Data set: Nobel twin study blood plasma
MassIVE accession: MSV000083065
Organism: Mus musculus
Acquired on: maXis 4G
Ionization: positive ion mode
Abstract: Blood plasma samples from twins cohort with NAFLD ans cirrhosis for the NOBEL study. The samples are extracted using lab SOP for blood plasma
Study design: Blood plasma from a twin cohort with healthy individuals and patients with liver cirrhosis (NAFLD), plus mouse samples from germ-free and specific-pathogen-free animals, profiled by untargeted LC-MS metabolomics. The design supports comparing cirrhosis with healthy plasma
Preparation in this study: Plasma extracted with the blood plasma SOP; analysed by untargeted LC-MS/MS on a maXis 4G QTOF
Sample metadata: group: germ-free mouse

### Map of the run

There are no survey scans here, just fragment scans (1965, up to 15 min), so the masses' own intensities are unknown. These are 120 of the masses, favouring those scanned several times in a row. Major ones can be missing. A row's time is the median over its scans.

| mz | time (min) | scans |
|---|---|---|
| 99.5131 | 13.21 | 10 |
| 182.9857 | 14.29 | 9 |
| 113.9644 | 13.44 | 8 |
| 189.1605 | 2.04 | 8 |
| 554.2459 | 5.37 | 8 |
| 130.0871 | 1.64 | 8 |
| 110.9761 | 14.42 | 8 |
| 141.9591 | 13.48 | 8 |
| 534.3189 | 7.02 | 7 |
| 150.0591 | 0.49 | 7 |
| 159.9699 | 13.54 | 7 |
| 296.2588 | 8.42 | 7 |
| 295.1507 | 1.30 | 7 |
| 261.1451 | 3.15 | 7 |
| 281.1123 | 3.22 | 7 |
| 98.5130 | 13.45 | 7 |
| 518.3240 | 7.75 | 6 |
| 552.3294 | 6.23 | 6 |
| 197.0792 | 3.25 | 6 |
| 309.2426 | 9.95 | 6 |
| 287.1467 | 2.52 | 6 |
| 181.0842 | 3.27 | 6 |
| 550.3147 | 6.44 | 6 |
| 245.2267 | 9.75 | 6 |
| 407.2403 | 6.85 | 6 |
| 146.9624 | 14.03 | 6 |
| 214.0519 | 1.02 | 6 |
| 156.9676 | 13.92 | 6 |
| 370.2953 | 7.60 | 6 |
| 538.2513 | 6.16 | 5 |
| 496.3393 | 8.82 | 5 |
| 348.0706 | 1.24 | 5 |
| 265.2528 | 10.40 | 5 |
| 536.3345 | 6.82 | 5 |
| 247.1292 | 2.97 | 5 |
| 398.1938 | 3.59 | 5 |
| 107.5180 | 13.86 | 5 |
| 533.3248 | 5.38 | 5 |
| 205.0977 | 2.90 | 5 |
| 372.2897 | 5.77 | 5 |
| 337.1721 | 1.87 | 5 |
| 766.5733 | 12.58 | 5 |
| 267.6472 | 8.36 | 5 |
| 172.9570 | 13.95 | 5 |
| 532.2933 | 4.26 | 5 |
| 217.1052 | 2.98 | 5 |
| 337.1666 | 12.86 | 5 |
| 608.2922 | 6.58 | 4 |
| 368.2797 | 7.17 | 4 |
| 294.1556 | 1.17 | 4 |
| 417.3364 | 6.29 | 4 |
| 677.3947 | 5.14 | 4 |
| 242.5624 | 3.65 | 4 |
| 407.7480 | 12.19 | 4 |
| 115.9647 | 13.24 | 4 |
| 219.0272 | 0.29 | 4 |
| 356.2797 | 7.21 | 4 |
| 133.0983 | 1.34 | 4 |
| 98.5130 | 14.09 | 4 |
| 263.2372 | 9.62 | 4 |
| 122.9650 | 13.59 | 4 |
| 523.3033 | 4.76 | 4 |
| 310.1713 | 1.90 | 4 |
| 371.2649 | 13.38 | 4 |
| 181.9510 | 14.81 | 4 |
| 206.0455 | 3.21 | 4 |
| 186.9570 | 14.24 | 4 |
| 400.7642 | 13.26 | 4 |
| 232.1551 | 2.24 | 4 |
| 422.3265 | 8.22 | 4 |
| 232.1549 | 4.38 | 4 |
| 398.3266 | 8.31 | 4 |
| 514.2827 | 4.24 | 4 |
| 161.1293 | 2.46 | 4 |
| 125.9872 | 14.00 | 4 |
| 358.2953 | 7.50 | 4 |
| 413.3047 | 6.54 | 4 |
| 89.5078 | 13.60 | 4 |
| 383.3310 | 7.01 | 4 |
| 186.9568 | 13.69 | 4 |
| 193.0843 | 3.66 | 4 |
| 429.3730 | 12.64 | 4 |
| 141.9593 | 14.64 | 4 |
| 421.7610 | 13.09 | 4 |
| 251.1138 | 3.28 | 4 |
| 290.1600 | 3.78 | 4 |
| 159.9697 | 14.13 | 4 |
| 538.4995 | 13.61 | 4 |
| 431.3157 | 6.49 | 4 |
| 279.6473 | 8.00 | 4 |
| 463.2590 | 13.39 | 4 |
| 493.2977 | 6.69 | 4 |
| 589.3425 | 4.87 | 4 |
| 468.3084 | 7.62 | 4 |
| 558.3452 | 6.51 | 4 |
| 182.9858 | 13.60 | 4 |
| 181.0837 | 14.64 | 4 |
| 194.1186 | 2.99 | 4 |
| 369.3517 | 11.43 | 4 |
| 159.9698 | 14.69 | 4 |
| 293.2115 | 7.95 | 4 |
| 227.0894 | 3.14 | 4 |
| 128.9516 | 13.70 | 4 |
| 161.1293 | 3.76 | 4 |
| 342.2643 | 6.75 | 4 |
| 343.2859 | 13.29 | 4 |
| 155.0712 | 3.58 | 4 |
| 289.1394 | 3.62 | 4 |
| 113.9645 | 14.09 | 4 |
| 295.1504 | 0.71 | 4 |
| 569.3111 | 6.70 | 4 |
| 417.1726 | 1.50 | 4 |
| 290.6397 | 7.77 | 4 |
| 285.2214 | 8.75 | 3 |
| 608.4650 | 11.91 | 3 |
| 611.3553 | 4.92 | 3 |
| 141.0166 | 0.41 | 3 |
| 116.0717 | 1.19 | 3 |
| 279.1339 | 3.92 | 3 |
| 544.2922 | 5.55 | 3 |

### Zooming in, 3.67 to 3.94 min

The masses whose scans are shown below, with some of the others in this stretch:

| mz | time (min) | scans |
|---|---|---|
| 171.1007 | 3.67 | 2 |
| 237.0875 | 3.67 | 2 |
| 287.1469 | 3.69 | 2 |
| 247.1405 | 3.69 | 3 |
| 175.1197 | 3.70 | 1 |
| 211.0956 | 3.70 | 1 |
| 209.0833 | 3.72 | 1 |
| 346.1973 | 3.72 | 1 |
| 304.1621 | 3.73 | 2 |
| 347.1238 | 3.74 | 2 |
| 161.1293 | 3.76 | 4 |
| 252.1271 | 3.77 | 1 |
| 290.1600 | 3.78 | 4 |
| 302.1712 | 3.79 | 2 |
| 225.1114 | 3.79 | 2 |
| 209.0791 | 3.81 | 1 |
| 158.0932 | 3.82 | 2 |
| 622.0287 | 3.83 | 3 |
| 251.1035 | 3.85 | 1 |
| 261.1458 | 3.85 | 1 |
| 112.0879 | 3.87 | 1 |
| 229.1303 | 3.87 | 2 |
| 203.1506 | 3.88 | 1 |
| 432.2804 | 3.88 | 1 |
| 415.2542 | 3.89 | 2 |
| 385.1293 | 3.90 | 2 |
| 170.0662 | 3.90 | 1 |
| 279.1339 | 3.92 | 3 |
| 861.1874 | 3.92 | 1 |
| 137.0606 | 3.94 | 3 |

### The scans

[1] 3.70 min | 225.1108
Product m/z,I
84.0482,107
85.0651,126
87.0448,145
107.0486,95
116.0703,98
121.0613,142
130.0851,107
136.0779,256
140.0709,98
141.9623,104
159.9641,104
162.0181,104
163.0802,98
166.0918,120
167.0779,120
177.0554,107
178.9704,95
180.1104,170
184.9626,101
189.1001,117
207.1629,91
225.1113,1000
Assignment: By mass alone: 87.0448 C4H7O2+.

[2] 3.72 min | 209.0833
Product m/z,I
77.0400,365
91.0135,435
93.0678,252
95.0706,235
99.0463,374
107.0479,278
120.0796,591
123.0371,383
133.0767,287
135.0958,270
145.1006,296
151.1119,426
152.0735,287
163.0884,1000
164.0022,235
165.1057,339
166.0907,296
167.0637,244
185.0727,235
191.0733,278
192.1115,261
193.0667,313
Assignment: Neutral losses: H2O to 191.0733. By mass alone: 133.0767 C8H9N2+.

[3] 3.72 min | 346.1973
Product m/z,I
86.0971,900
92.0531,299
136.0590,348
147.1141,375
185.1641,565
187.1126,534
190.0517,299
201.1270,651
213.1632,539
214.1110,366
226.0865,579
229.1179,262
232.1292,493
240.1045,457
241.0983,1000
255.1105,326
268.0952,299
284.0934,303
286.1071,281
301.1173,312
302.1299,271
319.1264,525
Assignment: Ion formula probably C15H28N3O6+. A better scan would help confirm this.

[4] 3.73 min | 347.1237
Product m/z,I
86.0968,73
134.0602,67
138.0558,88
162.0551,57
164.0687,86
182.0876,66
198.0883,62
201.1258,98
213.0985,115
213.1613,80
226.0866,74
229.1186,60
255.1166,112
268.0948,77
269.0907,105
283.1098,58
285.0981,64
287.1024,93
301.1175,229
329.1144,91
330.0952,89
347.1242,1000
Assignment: Ion formula probably C17H19N2O6+.

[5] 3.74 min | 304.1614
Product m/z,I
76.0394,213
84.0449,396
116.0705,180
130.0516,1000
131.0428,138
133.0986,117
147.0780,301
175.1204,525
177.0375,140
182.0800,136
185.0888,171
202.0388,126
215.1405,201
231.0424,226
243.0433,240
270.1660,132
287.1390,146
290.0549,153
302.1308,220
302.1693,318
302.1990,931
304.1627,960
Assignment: Neutral losses: C5H7NO3 to 175.1204. By mass alone: 116.0705 C5H10NO2+, 84.0449 C4H6NO+, 76.0394 C2H6NO2+.

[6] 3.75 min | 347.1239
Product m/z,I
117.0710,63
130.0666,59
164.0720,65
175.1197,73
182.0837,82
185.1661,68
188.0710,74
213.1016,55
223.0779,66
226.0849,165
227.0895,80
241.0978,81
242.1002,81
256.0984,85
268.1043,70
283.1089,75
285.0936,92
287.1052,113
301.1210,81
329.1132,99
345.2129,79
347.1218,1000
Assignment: Neutral losses: CH2O2 to 301.1210, C2H4O2 to 287.1052, CH2O2 + H2O to 283.1089. By mass alone: 130.0666 C9H8N+, 117.0710 C9H9+.

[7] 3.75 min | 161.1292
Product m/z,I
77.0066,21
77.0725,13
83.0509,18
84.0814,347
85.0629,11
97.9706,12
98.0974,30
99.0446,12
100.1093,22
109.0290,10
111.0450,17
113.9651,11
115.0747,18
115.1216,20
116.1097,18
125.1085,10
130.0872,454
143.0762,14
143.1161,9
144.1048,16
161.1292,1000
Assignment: C7H16N2O2, seen as [M+H]+. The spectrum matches N-Methyllysine, CNCCCCC(N)C(=O)O (MSI level 2).
Peak assignments:
84.0814 C5H10N+ (loss of C2H7NO2)
98.0974 C6H12N+ (loss of CH5NO2)
130.0872 C6H12NO2+ (loss of CH5N)
161.1292 C7H17N2O2+ precursor

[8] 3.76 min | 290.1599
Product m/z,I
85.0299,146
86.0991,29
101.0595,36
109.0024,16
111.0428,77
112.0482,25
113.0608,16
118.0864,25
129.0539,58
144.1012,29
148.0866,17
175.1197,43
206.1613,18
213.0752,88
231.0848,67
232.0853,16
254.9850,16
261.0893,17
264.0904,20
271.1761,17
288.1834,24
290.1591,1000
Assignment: Lipid: CAR 6:1;O2 (C13H23NO6, [M+H]+).
Peak assignments:
101.0595 C5H9O2+ (loss of C8H15NO4)
113.0608 C6H9O2+ (loss of C7H15NO4)
118.0864 C5H12NO2+ (loss of C8H12O4)
290.1591 C13H24NO6+ precursor

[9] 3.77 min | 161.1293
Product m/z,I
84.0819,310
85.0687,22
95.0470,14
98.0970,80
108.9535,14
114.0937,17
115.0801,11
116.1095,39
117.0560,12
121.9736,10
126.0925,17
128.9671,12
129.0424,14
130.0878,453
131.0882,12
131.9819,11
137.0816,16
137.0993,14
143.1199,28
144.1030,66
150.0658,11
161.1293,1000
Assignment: Neutral losses: NH3 to 144.1030, CH5N to 130.0878. By mass alone: 144.1030 C7H14NO2+, 98.0970 C6H12N+, 84.0819 C5H10N+.

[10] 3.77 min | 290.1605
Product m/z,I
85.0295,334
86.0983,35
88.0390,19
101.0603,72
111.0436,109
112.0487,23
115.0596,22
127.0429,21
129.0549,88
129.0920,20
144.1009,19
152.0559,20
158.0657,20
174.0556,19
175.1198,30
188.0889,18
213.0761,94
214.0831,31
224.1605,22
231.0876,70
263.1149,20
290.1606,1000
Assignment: Ion formula C13H24NO6+; adduct and structure open. Likely class: Fatty Acyls.
Peak assignments:
85.0295 C4H5O2+
88.0390 C3H6NO2+
101.0603 C5H9O2+ (loss of C8H15NO4)
111.0436 C6H7O2+ (loss of C7H17NO4)
129.0549 C6H9O3+ (loss of C7H15NO3)
129.0920 C7H13O2+ (loss of C6H11NO4)
152.0559 C4H10NO5+ (loss of C9H14O)
174.0556 C10H8NO2+
213.0761 C10H13O5+
231.0876 C10H15O6+ (loss of C3H9N)
290.1606 C13H24NO6+ precursor

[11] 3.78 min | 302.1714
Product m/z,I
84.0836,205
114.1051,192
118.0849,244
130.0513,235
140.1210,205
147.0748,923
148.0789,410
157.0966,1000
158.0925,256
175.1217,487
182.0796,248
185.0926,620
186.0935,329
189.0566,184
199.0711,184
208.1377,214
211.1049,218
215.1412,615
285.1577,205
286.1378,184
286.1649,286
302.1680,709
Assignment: By mass alone: 158.0925 C6H12N3O2+, 130.0513 C5H8NO3+.

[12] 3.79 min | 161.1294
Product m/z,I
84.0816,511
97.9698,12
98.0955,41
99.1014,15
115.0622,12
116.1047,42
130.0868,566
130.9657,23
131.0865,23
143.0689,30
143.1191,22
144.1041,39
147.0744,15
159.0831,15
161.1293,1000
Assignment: C7H16N2O2, seen as [M+H]+. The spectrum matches N-Methyllysine, CNCCCCC(N)C(=O)O (MSI level 2). Class: Organic acids and derivatives / Carboxylic acids and derivatives.
Peak assignments:
84.0816 C5H10N+ (loss of C2H7NO2)
130.0868 C6H12NO2+ (loss of CH5N)
143.1191 C7H15N2O+ (loss of H2O)
161.1293 C7H17N2O2+ precursor

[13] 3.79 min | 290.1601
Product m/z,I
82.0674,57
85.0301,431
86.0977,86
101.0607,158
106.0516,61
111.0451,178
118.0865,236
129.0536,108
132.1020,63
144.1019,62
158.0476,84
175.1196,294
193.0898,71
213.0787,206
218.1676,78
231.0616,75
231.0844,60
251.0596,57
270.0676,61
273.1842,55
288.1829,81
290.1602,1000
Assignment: Fragments are those of a acylcarnitine. Mass fits CAR 6:1;O2, C13H23NO6, as [M+H]+. The places of the oxygens and of any double bond are not determined.
Peak assignments:
86.0977 C5H12N+
101.0607 C5H9O2+ (loss of C8H15NO4)
111.0451 C6H7O2+ (loss of C7H17NO4)
118.0865 C5H12NO2+ (loss of C8H12O4)
132.1020 C6H14NO2+ (loss of C7H10O4)
144.1019 C7H14NO2+ (loss of C6H10O4)
290.1602 C13H24NO6+ precursor

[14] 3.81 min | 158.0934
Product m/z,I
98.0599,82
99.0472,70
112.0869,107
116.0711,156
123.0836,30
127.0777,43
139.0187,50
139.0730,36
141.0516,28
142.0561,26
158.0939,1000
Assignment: By mass alone: 116.0711 C5H10NO2+, 112.0869 C5H10N3+.

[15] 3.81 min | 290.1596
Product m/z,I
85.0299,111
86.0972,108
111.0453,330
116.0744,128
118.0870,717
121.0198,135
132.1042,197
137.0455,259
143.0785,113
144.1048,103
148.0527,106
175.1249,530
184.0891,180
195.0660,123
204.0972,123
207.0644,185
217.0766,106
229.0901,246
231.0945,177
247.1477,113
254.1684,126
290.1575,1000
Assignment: By mass alone: 118.0870 C5H12NO2+, 111.0453 C6H7O2+, 86.0972 C5H12N+.

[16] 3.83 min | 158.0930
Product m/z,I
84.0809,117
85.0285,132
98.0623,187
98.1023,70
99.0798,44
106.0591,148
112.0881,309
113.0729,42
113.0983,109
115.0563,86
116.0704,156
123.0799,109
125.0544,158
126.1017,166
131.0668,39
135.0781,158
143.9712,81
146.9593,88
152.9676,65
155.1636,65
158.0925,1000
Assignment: Neutral losses: CH3NO to 113.0729, CH2O2 to 112.0881. By mass alone: 116.0704 C5H10NO2+, 85.0285 C4H5O2+, 84.0809 C5H10N+.

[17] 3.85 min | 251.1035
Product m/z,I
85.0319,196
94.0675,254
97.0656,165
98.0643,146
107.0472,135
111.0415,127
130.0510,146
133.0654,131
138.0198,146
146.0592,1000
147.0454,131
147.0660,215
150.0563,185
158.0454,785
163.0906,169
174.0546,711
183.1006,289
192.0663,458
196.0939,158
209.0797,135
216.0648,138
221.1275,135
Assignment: By mass alone: 130.0510 C5H8NO3+, 97.0656 C6H9O+.

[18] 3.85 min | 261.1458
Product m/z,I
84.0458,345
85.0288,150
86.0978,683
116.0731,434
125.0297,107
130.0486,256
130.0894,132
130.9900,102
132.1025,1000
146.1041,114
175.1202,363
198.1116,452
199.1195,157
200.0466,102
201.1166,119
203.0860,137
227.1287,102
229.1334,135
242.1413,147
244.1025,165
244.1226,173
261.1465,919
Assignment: [M+H]+ of C11H20N2O5; a weak lead is gamma-Glutamylleucine, CC(C)CC(NC(=O)CCC(N)C(=O)O)C(=O)O or something close to it.

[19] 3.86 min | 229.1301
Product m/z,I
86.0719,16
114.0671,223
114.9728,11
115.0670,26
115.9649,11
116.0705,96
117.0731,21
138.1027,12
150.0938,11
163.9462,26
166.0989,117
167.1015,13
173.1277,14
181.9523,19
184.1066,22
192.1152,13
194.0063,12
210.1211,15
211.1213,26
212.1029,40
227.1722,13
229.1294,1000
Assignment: Ion C9H17N4O3+, likely [M+H]+ of C9H16N4O3; structure open. Likely class: Carboxylic acids and derivatives.
Candidates for C9H16N4O3 [M+H]+, with the chance of each:
CC1NC(=NCCCC(N)C(=O)O)N=C1O 34%
other 66%
Peak assignments:
86.0719 C3H8N3+ (loss of C6H9NO3)
114.0671 C4H8N3O+ (loss of C5H9NO2)
116.0705 C5H10NO2+ (loss of C4H7N3O)
138.1027 C7H12N3+ (loss of C2H5NO3)
166.0989 C8H12N3O+ (loss of CH5NO2)
229.1294 C9H17N4O3+ precursor

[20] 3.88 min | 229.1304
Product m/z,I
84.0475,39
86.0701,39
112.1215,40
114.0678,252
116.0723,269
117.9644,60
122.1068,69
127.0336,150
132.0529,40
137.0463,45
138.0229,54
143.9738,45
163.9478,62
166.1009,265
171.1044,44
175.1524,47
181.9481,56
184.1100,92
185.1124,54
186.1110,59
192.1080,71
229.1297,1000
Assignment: Ion formula C9H17N4O3+; adduct and structure open. A better scan would help confirm this.

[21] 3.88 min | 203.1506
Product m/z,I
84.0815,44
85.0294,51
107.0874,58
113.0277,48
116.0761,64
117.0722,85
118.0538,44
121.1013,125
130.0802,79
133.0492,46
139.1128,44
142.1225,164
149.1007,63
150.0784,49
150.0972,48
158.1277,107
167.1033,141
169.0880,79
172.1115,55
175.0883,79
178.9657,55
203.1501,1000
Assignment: Ion formula C8H19N4O2+; adduct and structure open. A better scan would help confirm this.

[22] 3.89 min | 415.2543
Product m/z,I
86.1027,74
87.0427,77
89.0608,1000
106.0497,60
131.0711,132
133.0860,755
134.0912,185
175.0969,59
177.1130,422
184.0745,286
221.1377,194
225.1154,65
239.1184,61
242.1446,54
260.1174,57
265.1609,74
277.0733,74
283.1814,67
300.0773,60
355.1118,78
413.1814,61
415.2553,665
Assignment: Likely Nonaethylene glycol, OCCOCCOCCOCCOCCOCCOCCOCCOCCO (C18H38O10, [M+H]+). Likely class: Organooxygen compounds. A better scan would help confirm this.
Candidates for C18H38O10 [M+H]+, with the chance of each:
Nonaethylene glycol, OCCOCCOCCOCCOCCOCCOCCOCCOCCO 90%
other 10%
Peak assignments:
89.0608 C4H9O2+ from *CCOCCO
131.0711 C6H11O3+
133.0860 C6H13O3+ from *CCOCCOCCO
175.0969 C8H15O4+
177.1130 C8H17O4+ from *CCOCCOCCOCCO
415.2553 C18H39O10+ precursor

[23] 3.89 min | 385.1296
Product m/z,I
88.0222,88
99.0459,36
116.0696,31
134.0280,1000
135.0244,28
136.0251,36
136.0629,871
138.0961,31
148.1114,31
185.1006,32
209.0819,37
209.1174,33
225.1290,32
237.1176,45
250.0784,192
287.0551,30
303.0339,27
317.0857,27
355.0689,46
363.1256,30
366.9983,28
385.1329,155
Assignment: Level 3: C14H20N6O5S | [M+H]+ | S-adenosylhomocysteine or isomer | Nc1ncnc2c1ncn2C1OC(CSCCC(N)C(=O)O)C(O)C1O.
Peak assignments:
88.0222 C3H6NS+
134.0280 C4H8NO2S+
136.0629 C5H6N5+
250.0784 C12H14N2O2S+•
385.1329 C14H21N6O5S+ precursor

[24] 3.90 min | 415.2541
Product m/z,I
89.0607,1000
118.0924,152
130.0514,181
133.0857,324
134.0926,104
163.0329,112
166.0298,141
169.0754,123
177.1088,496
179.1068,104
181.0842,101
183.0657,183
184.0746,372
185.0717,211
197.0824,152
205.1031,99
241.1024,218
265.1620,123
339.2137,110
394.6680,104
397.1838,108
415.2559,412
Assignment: By mass alone: 130.0514 C5H8NO3+, 89.0607 C4H9O2+.

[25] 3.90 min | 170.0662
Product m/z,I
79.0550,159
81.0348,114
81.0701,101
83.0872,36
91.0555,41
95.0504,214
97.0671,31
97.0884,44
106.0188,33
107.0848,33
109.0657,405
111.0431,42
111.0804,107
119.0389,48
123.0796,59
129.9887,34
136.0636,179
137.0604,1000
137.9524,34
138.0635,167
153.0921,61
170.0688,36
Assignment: By mass alone: 109.0657 C7H9O+, 95.0504 C6H7O+, 79.0550 C6H7+.

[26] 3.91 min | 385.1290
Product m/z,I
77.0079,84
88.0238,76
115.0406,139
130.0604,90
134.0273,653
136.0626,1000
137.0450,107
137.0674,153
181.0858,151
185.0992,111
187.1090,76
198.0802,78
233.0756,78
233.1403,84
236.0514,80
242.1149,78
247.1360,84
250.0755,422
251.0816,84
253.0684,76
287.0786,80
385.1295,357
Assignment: Likely S-adenosylhomocysteine, Nc1ncnc2c1ncn2C1OC(CSCCC(N)C(=O)O)C(O)C1O (C14H20N6O5S, [M+H]+). Likely class: 5'-deoxyribonucleosides.
Candidates for C14H20N6O5S [M+H]+, with the chance of each:
S-adenosylhomocysteine, Nc1ncnc2c1ncn2C1OC(CSCCC(N)C(=O)O)C(O)C1O 80%
Nc1ncnc2c1ncn2C1OC(C(O)SCCC(N)C(=O)O)CC1O 4%
other 16%
Peak assignments:
115.0406 C5H7O3+
134.0273 C4H8NO2S+ from *SCCC(N)C(=O)O
136.0626 C5H6N5+ protonated adenine
137.0450 C4H9O5+
181.0858 C8H11N3O2+•
187.1090 C8H15N2O3+ (loss of C6H6N4O2S)
198.0802 C6H16NO4S+ (loss of C8H5N5O)
233.0756 C12H13N2OS+ (loss of C2H8N4O4)
242.1149 C10H16N3O4+ (loss of C4H5N3OS)
250.0755 C9H16NO5S+ from *C1OC(CSCCC(N)C(=O)O)C(O)C1O
253.0684 C8H9N6O4+ (loss of C6H12OS)
287.0786 C13H11N4O4+
385.1295 C14H21N6O5S+ precursor

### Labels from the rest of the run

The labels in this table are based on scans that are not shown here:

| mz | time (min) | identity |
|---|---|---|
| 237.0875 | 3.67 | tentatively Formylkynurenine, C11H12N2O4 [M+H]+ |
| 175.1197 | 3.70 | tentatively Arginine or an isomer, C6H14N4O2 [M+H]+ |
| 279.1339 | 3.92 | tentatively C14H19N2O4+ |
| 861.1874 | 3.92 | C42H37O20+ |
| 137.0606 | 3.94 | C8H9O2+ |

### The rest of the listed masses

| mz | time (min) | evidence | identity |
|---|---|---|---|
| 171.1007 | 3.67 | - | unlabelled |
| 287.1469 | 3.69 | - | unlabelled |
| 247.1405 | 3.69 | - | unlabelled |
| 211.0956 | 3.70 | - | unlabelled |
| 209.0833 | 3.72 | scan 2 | unlabelled |
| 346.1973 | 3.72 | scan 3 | tentatively C15H28N3O6+ |
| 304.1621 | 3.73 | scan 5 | unlabelled |
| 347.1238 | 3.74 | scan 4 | tentatively C17H19N2O6+ |
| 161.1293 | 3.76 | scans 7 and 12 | putatively N-Methyllysine, C7H16N2O2 [M+H]+ |
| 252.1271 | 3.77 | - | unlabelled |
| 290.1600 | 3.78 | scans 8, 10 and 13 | CAR 6:1;O2, C13H23NO6 [M+H]+ |
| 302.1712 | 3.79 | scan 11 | unlabelled |
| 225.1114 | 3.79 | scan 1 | unlabelled |
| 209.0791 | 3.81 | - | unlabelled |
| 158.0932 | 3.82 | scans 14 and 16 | unlabelled |
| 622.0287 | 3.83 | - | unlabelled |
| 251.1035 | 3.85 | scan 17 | unlabelled |
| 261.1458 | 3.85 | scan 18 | tentatively gamma-Glutamylleucine or an isomer, C11H20N2O5 [M+H]+ |
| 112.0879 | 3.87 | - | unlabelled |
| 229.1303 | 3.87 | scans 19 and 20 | probably C9H16N4O3 [M+H]+ |
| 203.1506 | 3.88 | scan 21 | probably C8H19N4O2+ |
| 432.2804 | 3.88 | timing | probably [M+NH4]+ of the molecule that gives 415.2542 (likely Nonaethylene glycol), usually a lab contaminant |
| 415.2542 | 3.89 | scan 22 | likely Nonaethylene glycol, C18H38O10 [M+H]+, usually a lab contaminant |
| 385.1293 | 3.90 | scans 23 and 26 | likely S-adenosylhomocysteine, C14H20N6O5S [M+H]+ |
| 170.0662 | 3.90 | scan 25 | unlabelled |

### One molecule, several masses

- At 3.89 min, 2 masses probably come from one molecule, likely Nonaethylene glycol (C18H38O10), usually a lab contaminant: 415.2542 [M+H]+ and 432.2804 [M+NH4]+.